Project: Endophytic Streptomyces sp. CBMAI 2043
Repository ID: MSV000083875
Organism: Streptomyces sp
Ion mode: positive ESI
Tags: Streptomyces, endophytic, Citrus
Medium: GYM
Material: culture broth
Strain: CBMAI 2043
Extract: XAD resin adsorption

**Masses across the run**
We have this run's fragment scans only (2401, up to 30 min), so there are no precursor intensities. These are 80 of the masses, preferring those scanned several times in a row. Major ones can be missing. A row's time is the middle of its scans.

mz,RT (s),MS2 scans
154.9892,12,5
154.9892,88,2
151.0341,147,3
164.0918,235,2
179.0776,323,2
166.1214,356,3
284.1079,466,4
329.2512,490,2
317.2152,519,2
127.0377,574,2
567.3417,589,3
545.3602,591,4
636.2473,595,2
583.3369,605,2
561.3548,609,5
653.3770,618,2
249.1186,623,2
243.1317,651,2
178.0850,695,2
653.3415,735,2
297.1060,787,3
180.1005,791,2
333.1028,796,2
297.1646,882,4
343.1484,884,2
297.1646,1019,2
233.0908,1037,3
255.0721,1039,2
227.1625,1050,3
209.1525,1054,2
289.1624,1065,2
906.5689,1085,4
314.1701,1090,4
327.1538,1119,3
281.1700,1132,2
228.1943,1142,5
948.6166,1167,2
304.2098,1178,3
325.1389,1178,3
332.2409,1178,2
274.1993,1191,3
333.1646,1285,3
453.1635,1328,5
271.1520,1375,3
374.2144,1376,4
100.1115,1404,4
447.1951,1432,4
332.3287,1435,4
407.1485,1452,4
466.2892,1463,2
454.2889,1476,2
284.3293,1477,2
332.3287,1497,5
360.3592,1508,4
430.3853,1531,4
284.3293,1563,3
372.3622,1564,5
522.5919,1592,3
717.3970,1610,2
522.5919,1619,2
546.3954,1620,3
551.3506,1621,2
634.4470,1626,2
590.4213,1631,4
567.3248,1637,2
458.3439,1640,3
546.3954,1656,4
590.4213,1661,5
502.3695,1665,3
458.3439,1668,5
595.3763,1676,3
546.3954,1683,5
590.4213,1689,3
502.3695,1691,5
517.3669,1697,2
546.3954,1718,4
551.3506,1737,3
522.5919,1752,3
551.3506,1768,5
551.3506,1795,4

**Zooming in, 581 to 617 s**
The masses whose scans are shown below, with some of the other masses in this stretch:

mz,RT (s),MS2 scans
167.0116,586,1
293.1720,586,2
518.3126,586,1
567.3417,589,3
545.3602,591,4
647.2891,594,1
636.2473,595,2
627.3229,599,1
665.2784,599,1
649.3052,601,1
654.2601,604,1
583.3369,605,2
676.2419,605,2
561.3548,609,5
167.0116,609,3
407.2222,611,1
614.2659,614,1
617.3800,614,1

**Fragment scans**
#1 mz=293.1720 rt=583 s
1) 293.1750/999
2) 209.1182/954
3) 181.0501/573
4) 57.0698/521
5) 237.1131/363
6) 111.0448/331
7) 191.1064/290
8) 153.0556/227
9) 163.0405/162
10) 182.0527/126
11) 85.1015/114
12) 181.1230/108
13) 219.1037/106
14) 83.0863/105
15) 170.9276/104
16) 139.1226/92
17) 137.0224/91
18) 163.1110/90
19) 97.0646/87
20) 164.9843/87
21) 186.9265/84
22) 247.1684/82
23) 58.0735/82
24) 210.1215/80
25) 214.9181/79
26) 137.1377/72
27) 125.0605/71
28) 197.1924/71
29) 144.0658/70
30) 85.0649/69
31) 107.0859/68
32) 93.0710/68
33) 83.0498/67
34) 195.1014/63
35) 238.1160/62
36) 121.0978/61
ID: Neutral losses: C4H8 to 237.1131. Formula candidates: C17H25O4+, score 0.89. Top candidate: [M+H]+ of C17H24O4. If C17H25O4+: assigned ions: 247.1684 C16H23O2+, 237.1131 C13H17O4+, 209.1182 C12H17O3+, 195.1014 C11H15O3+, 191.1064 C12H15O2+, 181.1230 C11H17O2+, 181.0501 C9H9O4+, 163.1110 C11H15O+, 153.0556 C8H9O3+, 125.0605 C7H9O2+, 111.0448 C6H7O2+, 107.0859 C8H11+, 97.0646 C6H9O+, 85.1015 C6H13+, 85.0649 C5H9O+, 83.0863 C6H11+, 83.0498 C5H7O+, 57.0698 C4H9+. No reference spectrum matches.

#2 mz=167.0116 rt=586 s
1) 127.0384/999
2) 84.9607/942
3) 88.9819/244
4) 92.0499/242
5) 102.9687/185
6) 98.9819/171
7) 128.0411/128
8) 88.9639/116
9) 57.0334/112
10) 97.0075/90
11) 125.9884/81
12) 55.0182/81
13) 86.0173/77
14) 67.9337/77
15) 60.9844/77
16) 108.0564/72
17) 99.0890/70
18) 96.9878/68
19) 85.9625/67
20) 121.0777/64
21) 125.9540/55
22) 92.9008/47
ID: Reads as inorganic or metal-containing ion. This scan alone may not settle the call.

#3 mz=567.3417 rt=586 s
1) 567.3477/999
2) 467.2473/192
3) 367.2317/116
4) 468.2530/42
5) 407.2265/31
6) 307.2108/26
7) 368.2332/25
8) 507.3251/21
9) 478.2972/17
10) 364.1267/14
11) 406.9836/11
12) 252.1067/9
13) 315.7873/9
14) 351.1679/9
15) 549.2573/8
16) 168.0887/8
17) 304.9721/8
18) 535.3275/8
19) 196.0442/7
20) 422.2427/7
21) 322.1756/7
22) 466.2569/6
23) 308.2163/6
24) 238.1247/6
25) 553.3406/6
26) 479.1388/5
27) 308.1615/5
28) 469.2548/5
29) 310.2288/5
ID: Ion C25H48N6NaO7+, likely [M+Na]+ of C25H48N6O7; structure open. Likely class: Fatty Acyls. This scan alone may not settle the call.
Ranked candidates for C25H48N6O7 [M+Na]+:
  0.18 CC(=O)NCCCCCNC(=O)CCC(=O)N(O)CCCCCNC(=O)CCC(=O)N(O)CCCCCN
  0.10 CC(=O)N(O)CCCCCNC(=O)CCC(=O)NCCCCCNC(=O)CCC(=O)N(O)CCCCCN
  0.09 CC(=O)N(O)CCCCCNC(=O)CCC(=O)N(O)CCCCCNC(=O)CCC(=O)NCCCCCN
  0.63 not listed
Annotated peaks:
  567.3477 C25H48N6NaO7+ (precursor)
  507.3251 C23H44N6NaO5+
  467.2473 C20H36N4NaO7+
  168.0887 C6H10N5O+

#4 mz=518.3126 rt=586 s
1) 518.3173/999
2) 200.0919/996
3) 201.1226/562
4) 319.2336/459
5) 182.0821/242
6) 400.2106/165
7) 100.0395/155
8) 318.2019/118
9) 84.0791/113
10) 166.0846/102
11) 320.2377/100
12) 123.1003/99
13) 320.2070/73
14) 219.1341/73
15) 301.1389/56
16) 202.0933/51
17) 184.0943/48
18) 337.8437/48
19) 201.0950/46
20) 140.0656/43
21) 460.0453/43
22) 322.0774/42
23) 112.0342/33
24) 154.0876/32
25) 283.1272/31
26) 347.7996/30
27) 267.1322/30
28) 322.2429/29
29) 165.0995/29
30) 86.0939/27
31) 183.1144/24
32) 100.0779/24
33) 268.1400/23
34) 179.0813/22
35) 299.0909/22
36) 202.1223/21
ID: Ion C23H44N5O8+, likely [M+H]+ of C23H43N5O8; structure open.
Ranked candidates for C23H43N5O8 [M+H]+:
  0.09 NCCCCCN(O)C(=O)CCC(=O)NCCCCCN(O)C(=O)CCC(=O)NCCCCC(=O)O (in silico)
  0.08 CC(C)C(NC(=O)CCC(=O)N(O)CCCCCNC(=O)CCC(=O)N(O)CCCCCN)C(=O)O (in silico)
  0.83 not listed
Annotated peaks:
  518.3173 C23H44N5O8+ (precursor)
  320.2070 C15H30NO6+
  319.2336 C14H31N4O4+
  318.2019 C14H28N3O5+
  301.1389 C13H21N2O6+
  219.1341 C9H19N2O4+
  202.0933 C6H12N5O3+
  201.1226 C9H17N2O3+
  200.0919 C9H14NO4+
  182.0821 C9H12NO3+
  100.0395 C4H6NO2+

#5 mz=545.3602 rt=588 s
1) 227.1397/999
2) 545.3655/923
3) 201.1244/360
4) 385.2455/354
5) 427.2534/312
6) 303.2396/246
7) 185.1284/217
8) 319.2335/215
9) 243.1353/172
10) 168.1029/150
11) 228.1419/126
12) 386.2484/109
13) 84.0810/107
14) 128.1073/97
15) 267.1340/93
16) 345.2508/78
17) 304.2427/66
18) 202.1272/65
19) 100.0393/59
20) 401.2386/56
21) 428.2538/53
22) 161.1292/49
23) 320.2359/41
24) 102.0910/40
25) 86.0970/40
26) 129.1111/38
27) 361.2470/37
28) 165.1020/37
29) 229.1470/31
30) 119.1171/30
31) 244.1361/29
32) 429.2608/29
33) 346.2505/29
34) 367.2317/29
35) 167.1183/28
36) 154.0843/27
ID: Elutes with scan 3, and together they fit one molecule, C25H48N6O7, as [M+Na]+ there and [M+H]+ here. The ion is then C25H49N6O7+.
Ranked candidates for C25H48N6O7 [M+H]+:
  0.15 CC(=O)N(O)CCCCCNC(=O)CCC(=O)N(O)CCCCCNC(=O)CCC(=O)NCCCCCN
  0.08 CC(=O)NCCCCCNC(=O)CCC(=O)N(O)CCCCCNC(=O)CCC(=O)N(O)CCCCCN
  0.05 CC(=O)N(O)CCCCCNC(=O)CCC(=O)NCCCCCNC(=O)CCC(=O)N(O)CCCCCN
  0.72 not listed
Annotated peaks:
  545.3655 C25H49N6O7+ (precursor)
  427.2534 C20H35N4O6+
  401.2386 C18H33N4O6+
  385.2455 C18H33N4O5+
  345.2508 C16H33N4O4+
  319.2335 C14H31N4O4+
  303.2396 C14H31N4O3+
  227.1397 C11H19N2O3+
  201.1244 C9H17N2O3+
  185.1284 C9H17N2O2+
  168.1029 C9H14NO2+
  161.1292 C7H17N2O2+
  128.1073 C7H14NO+
  102.0910 C5H12NO+
  100.0393 C4H6NO2+
  84.0810 C5H10N+

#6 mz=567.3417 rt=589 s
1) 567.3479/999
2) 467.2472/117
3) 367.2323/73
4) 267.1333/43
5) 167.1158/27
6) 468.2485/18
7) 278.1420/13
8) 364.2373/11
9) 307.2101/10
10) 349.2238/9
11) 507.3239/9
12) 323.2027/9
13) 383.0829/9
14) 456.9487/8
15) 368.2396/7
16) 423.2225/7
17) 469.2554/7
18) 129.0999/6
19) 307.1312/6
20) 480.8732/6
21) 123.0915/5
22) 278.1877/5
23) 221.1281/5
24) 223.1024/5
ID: Ion C25H48N6NaO7+, likely [M+Na]+ of C25H48N6O7; structure open. Likely class: Fatty Acyls.
Ranked candidates for C25H48N6O7 [M+Na]+:
  0.20 CC(=O)NCCCCCNC(=O)CCC(=O)N(O)CCCCCNC(=O)CCC(=O)N(O)CCCCCN
  0.11 CC(=O)N(O)CCCCCNC(=O)CCC(=O)NCCCCCNC(=O)CCC(=O)N(O)CCCCCN
  0.10 CC(=O)N(O)CCCCCNC(=O)CCC(=O)N(O)CCCCCNC(=O)CCC(=O)NCCCCCN
  0.59 not listed
Annotated peaks:
  567.3479 C25H48N6NaO7+ (precursor)
  467.2472 C20H36N4NaO7+
  423.2225 C18H32N4NaO6+
  323.2027 C11H27N6O5+
  278.1420 C18H18N2O+•
  221.1281 C12H17N2O2+
  167.1158 C7H16N2NaO+
  123.0915 C7H11N2+

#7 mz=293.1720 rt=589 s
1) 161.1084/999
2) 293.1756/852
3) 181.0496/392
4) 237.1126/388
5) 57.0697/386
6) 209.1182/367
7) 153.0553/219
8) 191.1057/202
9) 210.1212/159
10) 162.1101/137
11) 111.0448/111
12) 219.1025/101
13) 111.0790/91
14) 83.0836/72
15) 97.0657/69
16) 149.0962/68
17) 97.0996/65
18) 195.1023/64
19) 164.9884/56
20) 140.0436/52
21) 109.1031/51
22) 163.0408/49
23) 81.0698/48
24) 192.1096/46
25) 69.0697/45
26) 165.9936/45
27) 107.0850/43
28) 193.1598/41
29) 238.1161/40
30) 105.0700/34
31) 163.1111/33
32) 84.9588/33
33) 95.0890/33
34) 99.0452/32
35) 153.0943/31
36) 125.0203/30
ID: Neutral losses: C4H8 to 237.1126. Low-mass fragments fit 111.0448 C6H7O2+, 97.0657 C6H9O+, 57.0697 C4H9+. No confident formula. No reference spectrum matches.

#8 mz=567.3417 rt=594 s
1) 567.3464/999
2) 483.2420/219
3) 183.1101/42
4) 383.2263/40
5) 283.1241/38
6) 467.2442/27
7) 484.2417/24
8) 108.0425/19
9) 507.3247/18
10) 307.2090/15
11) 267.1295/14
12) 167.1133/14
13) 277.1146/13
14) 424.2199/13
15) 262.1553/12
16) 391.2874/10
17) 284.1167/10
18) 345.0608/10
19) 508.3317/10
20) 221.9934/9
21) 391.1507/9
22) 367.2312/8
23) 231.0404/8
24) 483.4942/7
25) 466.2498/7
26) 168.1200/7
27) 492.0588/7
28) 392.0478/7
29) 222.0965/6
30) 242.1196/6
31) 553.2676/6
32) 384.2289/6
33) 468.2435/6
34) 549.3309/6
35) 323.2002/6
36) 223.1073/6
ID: Composition C25H48N6NaO7+; not identified further.

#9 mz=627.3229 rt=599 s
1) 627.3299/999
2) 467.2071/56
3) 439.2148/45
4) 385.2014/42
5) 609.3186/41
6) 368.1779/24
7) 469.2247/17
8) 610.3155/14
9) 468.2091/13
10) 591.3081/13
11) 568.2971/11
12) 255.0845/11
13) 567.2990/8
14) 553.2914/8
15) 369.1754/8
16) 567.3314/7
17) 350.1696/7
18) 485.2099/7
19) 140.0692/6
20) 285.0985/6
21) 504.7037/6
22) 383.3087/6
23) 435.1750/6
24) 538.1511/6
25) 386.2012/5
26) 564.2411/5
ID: Neutral losses: H2O to 609.3186, 2 H2O to 591.3081. No confident formula. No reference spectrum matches.

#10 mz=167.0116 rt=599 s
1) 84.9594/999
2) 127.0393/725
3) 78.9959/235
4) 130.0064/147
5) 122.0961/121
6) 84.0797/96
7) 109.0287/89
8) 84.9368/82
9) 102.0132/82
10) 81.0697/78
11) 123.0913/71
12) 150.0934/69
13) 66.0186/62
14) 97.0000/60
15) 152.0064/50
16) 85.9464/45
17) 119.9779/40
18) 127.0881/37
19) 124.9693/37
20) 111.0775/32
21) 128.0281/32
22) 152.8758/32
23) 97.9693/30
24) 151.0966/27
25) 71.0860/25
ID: Reads as inorganic or metal-containing ion. This scan alone may not settle the call.

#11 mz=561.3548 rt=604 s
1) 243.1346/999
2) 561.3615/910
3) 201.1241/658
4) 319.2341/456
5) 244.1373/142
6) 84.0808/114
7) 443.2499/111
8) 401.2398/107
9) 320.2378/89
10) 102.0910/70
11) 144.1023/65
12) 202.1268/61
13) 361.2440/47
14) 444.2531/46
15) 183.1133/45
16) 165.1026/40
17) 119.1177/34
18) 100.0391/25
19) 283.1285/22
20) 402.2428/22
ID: Composition C25H49N6O8+; not identified further. Likely class: Fatty Acyls.
Annotated peaks:
  561.3615 C25H49N6O8+ (precursor)
  443.2499 C20H35N4O7+
  401.2398 C18H33N4O6+
  361.2440 C16H33N4O5+
  319.2341 C14H31N4O4+
  201.1241 C9H17N2O3+
  183.1133 C9H15N2O2+
  144.1023 C7H14NO2+
  102.0910 C5H12NO+
  84.0808 C5H10N+

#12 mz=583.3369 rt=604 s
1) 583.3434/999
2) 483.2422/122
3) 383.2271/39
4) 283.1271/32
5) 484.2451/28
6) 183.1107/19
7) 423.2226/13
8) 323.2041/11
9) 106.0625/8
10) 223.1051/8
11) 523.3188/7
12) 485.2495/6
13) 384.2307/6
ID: [M+Na]+ of C25H48N6O8: deferoxamine, CC(=O)N(O)CCCCCNC(=O)CCC(=O)N(O)CCCCCNC(=O)CCC(=O)N(O)CCCCCN, or an isomer much like it. Likely class: Fatty Acyls.
Ranked candidates for C25H48N6O8 [M+Na]+:
  0.36 deferoxamine, CC(=O)N(O)CCCCCNC(=O)CCC(=O)N(O)CCCCCNC(=O)CCC(=O)N(O)CCCCCN
  0.10 CCCC(CNC(=O)CCC(=O)N(O)CCCCCN)N(O)C(=O)CCC(=O)NCCCCCN(O)C(C)=O
  0.09 CCC(=O)N(C(=O)N(O)CCCCCN)C(CC)CCN(O)C(=O)CCC(=O)NCCCCCN(O)C(C)=O
  0.08 CC(=O)ONCCCCCNC(=O)CCC(=O)N(O)CCCCCNC(=O)CCC(=O)N(O)CCCCCN
  0.37 not listed
Annotated peaks:
  583.3434 C25H48N6NaO8+ (precursor)
  483.2422 C20H36N4NaO8+
  423.2226 C18H32N4NaO6+
  223.1051 C9H16N2NaO3+
  183.1107 C7H16N2NaO2+
  106.0625 C5H9NNa+

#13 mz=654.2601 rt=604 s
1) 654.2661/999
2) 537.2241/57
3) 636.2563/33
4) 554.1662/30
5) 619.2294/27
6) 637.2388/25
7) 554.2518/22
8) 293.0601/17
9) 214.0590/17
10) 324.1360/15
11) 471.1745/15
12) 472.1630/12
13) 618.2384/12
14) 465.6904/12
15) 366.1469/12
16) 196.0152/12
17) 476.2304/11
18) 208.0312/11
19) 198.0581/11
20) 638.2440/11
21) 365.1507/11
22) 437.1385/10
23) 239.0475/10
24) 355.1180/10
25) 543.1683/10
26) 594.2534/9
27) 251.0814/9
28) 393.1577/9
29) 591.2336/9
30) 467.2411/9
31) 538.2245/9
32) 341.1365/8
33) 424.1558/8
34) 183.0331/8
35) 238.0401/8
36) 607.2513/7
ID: Neutral losses: NH3 to 637.2388, H2O to 636.2563, H2O + NH3 to 619.2294. Formula candidates: C33H40N3O11+, score 0.34. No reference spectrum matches.

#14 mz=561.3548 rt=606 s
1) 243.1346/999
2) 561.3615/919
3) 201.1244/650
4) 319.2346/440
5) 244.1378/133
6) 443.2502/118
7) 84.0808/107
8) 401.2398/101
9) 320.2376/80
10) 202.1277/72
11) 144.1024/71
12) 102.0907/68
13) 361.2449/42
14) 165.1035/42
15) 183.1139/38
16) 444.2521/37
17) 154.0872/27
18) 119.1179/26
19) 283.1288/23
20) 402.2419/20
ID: Elutes with scan 12, and together they fit one molecule, C25H48N6O8, as [M+Na]+ there and [M+H]+ here. So this ion is probably C25H49N6O8+.
Annotated peaks:
  561.3615 C25H49N6O8+ (precursor)
  443.2502 C20H35N4O7+
  401.2398 C18H33N4O6+
  361.2449 C16H33N4O5+
  319.2346 C14H31N4O4+
  201.1244 C9H17N2O3+
  144.1024 C7H14NO2+
  102.0907 C5H12NO+
  84.0808 C5H10N+

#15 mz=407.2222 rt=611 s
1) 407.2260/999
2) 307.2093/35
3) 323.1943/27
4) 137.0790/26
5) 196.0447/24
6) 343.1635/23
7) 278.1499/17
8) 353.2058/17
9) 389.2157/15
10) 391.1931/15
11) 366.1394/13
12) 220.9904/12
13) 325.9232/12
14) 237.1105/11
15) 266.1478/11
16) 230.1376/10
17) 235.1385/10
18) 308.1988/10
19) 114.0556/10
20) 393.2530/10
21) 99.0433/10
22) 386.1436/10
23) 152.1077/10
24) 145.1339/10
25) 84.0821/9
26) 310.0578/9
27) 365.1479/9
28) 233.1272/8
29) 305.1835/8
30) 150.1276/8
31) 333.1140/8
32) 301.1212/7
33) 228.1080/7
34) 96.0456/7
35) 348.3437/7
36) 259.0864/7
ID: Neutral losses: H2O to 389.2157. Low-mass fragments fit 152.1077 C9H14NO+, 150.1276 C10H16N+, 145.1339 C7H17N2O+, 114.0556 C5H8NO2+. No confident formula. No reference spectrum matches.

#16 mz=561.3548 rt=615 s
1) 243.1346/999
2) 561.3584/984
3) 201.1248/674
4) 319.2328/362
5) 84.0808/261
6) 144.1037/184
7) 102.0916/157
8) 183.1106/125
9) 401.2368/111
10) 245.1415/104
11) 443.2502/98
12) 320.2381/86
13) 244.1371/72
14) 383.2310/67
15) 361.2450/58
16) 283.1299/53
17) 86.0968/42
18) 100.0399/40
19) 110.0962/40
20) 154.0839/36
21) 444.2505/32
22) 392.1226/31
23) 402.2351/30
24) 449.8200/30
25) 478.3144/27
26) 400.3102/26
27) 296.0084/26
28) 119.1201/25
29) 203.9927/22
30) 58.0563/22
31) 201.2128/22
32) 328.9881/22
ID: Elutes with scan 12, and the two masses fit one molecule, C25H48N6O8, as [M+Na]+ there and [M+H]+ here. Likely deferoxamine, CC(=O)N(O)CCCCCNC(=O)CCC(=O)N(O)CCCCCNC(=O)CCC(=O)N(O)CCCCCN (C25H48N6O8, [M+H]+). Likely class: Fatty Acyls.
Ranked candidates for C25H48N6O8 [M+H]+:
  0.82 deferoxamine, CC(=O)N(O)CCCCCNC(=O)CCC(=O)N(O)CCCCCNC(=O)CCC(=O)N(O)CCCCCN
  0.18 not listed
Annotated peaks:
  561.3584 C25H49N6O8+ (precursor)
  443.2502 C20H35N4O7+
  401.2368 C13H33N6O8+
  361.2450 C16H33N4O5+
  319.2328 C14H31N4O4+ from *N(O)CCCCCNC(=O)CCC(=O)N(O)CCCCCN
  245.1415 C15H19NO2+•
  183.1106 C7H13N5O+•
  110.0962 C7H12N+
  102.0916 C5H12NO+
  100.0399 C4H6NO2+
  86.0968 C5H12N+ from *CCCCCN
  84.0808 C5H10N+

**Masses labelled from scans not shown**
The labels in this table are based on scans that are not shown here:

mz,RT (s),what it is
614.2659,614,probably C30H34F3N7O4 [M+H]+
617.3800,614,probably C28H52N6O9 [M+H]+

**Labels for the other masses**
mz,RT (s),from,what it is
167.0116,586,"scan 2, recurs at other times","probably an inorganic or metal-containing ion (perhaps background, or a peak's tail)"
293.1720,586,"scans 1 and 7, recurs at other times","unlabelled (perhaps background, or a peak's tail)"
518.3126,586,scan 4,probably C23H43N5O8 [M+H]+
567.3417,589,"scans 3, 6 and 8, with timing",probably [M+Na]+ of the molecule that gives 545.3602 (C25H48N6O7)
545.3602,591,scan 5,probably C25H48N6O7 [M+H]+
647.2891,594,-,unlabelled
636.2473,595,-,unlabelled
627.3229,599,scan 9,unlabelled
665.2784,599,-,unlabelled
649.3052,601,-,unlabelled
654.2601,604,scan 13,unlabelled
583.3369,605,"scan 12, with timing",probably [M+Na]+ of the molecule that gives 561.3548 (likely deferoxamine)
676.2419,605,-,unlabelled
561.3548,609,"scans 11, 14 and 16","likely deferoxamine, C25H48N6O8 [M+H]+"
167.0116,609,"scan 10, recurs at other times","probably an inorganic or metal-containing ion (perhaps background, or a peak's tail)"
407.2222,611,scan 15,unlabelled

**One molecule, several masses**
- At 591 s, 2 masses probably come from one molecule, C25H48N6O7: 545.3602 [M+H]+ and 567.3417 [M+Na]+.
- At 609 s, 2 masses probably come from one molecule, likely deferoxamine (C25H48N6O8): 561.3548 [M+H]+ and 583.3369 [M+Na]+.